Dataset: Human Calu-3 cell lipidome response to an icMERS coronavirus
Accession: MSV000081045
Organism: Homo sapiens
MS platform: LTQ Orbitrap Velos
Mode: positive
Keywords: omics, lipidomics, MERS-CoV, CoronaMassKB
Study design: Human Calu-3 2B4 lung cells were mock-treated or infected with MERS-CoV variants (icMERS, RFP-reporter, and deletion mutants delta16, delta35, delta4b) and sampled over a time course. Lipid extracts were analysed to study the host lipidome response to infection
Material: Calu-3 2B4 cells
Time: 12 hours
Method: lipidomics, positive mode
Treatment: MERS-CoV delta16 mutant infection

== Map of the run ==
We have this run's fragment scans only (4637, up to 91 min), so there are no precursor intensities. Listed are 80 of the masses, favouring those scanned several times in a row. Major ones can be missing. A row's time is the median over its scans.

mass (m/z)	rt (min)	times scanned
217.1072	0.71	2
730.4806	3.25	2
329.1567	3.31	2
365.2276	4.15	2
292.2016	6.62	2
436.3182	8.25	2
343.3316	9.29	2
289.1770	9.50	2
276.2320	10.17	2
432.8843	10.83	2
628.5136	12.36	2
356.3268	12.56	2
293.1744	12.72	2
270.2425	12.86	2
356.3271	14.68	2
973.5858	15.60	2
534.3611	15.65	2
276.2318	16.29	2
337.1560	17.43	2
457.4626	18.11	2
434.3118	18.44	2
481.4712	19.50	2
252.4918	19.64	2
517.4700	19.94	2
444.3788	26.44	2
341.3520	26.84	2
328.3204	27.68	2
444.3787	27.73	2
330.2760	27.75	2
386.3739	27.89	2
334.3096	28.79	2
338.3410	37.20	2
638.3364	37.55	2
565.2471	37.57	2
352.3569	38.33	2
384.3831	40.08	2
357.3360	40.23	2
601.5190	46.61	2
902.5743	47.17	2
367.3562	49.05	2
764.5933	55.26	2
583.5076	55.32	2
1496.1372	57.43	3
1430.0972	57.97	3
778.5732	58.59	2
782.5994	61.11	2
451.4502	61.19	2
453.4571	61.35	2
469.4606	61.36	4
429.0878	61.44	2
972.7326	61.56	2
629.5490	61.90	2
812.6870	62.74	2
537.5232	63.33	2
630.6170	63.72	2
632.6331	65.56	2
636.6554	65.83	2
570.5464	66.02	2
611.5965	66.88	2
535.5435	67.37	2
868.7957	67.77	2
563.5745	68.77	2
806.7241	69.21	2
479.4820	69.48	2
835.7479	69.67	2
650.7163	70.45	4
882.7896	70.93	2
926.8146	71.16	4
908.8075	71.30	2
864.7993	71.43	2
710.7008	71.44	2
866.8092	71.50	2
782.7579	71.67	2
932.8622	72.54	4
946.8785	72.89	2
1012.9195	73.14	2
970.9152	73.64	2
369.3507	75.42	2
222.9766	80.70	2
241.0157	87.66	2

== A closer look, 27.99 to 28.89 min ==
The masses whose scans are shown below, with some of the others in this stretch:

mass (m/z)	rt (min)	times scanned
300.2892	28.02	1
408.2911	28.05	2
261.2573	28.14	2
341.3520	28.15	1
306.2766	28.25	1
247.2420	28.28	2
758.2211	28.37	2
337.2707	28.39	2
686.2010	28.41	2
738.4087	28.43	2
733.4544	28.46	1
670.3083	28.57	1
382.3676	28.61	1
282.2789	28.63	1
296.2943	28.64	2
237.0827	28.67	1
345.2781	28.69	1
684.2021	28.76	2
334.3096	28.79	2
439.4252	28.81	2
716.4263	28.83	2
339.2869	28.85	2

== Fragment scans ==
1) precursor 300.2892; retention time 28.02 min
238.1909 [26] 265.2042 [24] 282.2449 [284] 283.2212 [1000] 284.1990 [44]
The ion is C18H38NO2+. Some main peaks are unassigned, so the spectrum may be mixed.

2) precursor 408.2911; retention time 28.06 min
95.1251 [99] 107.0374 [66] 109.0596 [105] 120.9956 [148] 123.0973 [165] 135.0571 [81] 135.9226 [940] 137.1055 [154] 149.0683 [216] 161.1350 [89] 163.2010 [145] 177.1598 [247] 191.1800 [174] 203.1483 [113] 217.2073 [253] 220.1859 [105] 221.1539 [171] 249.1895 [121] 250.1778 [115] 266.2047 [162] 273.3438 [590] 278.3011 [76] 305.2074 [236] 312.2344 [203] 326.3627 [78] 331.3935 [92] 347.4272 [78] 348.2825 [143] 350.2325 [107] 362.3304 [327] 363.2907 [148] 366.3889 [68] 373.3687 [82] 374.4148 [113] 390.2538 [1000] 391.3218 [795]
The ion is C24H42NO2S+. A better scan would help confirm this. Some main peaks are unassigned, so the spectrum may be mixed.

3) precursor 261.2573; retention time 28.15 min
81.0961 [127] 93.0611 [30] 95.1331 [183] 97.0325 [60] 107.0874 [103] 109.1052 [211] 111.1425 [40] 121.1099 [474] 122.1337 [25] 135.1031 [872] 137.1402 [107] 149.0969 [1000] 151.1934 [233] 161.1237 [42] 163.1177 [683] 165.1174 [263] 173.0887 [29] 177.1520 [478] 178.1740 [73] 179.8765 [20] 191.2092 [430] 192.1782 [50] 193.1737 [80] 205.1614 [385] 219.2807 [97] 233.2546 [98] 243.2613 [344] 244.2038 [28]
The ion is C19H33+. A better scan would help confirm this. Some main peaks are unassigned, so the spectrum may be mixed.

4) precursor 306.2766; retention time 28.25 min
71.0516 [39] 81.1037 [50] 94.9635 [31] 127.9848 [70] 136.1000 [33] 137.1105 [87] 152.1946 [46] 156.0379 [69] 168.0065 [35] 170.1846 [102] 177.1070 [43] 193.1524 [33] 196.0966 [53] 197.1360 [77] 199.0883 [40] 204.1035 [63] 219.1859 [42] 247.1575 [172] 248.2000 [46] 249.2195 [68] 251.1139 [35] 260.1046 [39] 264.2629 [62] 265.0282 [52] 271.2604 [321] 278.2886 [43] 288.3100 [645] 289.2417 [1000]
Tentative composition C18H37NNaO+. This ion alone may not settle the call.

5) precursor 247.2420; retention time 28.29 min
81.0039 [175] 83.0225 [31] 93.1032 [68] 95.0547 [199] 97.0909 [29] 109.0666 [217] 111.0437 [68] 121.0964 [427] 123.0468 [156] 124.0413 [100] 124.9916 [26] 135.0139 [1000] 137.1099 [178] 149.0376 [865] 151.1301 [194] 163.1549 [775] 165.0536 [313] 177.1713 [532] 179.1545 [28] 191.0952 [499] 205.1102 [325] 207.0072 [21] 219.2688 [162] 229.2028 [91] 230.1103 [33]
The ion is C18H31+. A better scan would help confirm this. Some main peaks are unassigned, so the spectrum may be mixed.

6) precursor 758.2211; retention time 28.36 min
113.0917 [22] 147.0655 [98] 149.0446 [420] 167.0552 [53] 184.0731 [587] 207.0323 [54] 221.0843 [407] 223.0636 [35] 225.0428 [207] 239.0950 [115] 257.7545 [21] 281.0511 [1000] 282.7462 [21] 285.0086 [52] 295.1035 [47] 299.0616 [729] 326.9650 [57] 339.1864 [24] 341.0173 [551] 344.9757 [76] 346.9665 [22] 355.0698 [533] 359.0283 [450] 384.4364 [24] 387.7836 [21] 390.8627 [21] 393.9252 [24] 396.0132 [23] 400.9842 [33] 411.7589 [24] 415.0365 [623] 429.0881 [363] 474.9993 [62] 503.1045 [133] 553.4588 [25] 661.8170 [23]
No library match. No formula scored well. Fragments with one fitting formula: 149.0446 C5H9O5+, 147.0655 C6H11O4+.

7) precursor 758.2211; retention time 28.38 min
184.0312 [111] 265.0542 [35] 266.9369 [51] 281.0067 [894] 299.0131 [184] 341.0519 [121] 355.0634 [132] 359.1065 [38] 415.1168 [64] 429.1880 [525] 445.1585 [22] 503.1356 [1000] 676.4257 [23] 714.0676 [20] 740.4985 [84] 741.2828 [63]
Likely siloxane background ion. A better scan would help confirm this.

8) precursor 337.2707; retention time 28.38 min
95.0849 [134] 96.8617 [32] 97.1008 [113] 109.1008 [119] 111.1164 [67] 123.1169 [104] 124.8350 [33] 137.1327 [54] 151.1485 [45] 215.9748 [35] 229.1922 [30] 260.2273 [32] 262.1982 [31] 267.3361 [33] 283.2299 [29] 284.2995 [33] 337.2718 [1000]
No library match. Ranked ion formulas (unconfirmed): C19H38NaO3+, score 0.12. Fragments with one fitting formula: 137.1327 C10H17+, 123.1169 C9H15+, 111.1164 C8H15+, 109.1008 C8H13+, 97.1008 C7H13+, 95.0849 C7H11+.

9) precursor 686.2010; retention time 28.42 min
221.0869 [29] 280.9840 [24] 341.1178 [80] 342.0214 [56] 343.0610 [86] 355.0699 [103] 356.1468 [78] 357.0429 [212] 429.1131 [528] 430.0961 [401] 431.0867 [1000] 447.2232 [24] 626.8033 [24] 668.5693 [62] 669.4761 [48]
Likely siloxane background ion. A better scan would help confirm this.

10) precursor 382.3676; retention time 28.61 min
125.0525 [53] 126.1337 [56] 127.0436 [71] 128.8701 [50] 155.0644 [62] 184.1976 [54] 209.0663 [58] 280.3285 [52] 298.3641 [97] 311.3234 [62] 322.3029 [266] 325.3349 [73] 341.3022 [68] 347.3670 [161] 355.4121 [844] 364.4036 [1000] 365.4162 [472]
Tentative composition C24H48NO2+. A better scan would help confirm this.

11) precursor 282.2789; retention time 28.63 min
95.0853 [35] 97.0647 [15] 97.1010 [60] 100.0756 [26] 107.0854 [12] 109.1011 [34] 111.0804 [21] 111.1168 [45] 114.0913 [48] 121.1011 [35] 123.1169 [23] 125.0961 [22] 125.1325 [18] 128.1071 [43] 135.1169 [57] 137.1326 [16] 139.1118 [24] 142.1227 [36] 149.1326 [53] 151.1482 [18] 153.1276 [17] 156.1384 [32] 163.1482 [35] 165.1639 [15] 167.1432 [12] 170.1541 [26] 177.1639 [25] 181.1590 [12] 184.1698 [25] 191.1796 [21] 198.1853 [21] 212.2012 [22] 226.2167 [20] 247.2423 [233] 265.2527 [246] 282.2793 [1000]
A weak lead: FA 18:1 amide, C18H35NO, [M+H]+.
Fragment ions:
- 282.2793 = C18H36NO+ (precursor)
- 265.2527 = C18H33O+ (NH3 lost)
- 247.2423 = C18H31+ (H2O + NH3 lost)
- 226.2167 = C14H28NO+ (C4H8 lost)
- 212.2012 = C13H26NO+ (C5H10 lost)
- 198.1853 = C12H24NO+ (C6H12 lost)
- 184.1698 = C11H22NO+ (C7H14 lost)
- 181.1590 = C12H21O+
- 170.1541 = C10H20NO+
- 167.1432 = C11H19O+
- 165.1639 = C12H21+
- 156.1384 = C9H18NO+
- 153.1276 = C10H17O+
- 151.1482 = C11H19+
- 149.1326 = C11H17+
- 142.1227 = C8H16NO+
- 139.1118 = C9H15O+
- 137.1326 = C10H17+
- 135.1169 = C10H15+
- 128.1071 = C7H14NO+
- 125.1325 = C9H17+
- 125.0961 = C8H13O+
- 123.1169 = C9H15+
- 121.1011 = C9H13+
- 114.0913 = C6H12NO+
- 111.1168 = C8H15+
- 111.0804 = C7H11O+
- 109.1011 = C8H13+
- 107.0854 = C8H11+
- 100.0756 = C5H10NO+
- 97.1010 = C7H13+
- 97.0647 = C6H9O+
- 95.0853 = C7H11+

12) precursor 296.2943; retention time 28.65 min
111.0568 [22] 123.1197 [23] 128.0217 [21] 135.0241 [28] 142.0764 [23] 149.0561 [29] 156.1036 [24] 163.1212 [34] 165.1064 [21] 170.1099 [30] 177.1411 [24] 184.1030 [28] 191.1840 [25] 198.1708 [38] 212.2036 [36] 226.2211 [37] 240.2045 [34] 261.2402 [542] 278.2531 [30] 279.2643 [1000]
The ion is C19H38NO+. A better scan would help confirm this.

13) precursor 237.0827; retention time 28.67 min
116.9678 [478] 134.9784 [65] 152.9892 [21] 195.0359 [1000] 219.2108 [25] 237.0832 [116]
Likely inorganic or metal-containing ion.

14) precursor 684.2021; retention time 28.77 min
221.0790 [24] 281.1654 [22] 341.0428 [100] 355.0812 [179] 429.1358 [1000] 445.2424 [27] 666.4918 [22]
Likely siloxane background ion. A better scan would help confirm this.

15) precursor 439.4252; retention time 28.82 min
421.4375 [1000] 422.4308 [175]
The ion is C27H55N2O2+. A better scan would help confirm this. Some main peaks are unassigned, so the spectrum may be mixed.

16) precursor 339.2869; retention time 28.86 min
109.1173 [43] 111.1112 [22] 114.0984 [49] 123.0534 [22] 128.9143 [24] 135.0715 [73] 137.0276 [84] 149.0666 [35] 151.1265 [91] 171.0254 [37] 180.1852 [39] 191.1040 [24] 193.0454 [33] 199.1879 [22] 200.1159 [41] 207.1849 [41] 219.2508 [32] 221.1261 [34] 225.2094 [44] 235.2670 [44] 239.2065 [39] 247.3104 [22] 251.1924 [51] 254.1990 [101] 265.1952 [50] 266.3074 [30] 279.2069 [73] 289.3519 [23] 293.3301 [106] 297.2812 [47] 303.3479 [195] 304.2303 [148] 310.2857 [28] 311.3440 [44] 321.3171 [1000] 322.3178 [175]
The ion is C19H40NaO3+. This ion alone may not settle the call.

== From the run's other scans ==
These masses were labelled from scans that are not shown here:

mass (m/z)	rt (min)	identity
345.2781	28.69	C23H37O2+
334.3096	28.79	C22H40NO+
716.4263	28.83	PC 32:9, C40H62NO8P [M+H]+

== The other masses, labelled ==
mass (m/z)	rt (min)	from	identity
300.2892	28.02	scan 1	probably C18H38NO2+ (the spectrum may be mixed)
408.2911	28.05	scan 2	probably C24H42NO2S+ (the spectrum may be mixed)
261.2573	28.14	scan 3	probably C19H33+ (the spectrum may be mixed)
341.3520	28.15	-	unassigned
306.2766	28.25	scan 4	tentatively C18H37NNaO+
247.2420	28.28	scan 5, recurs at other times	probably C18H31+ (the spectrum may be mixed) (perhaps background, or a peak's tail)
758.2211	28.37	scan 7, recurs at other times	probably a siloxane background ion (perhaps background, or a peak's tail)
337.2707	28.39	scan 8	unassigned
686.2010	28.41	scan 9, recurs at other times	probably a siloxane background ion (perhaps background, or a peak's tail)
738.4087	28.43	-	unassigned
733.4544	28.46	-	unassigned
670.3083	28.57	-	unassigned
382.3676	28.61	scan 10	tentatively C24H48NO2+
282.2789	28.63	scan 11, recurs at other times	tentatively FA 18:1 amide, C18H35NO [M+H]+, usually a lab contaminant (perhaps background, or a peak's tail)
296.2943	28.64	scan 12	probably C19H38NO+
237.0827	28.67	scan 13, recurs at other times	probably an inorganic or metal-containing ion (perhaps background, or a peak's tail)
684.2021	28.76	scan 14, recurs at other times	probably a siloxane background ion (perhaps background, or a peak's tail)
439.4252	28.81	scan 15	probably C27H55N2O2+ (the spectrum may be mixed)
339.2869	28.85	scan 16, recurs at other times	probably C19H40NaO3+ (perhaps background, or a peak's tail)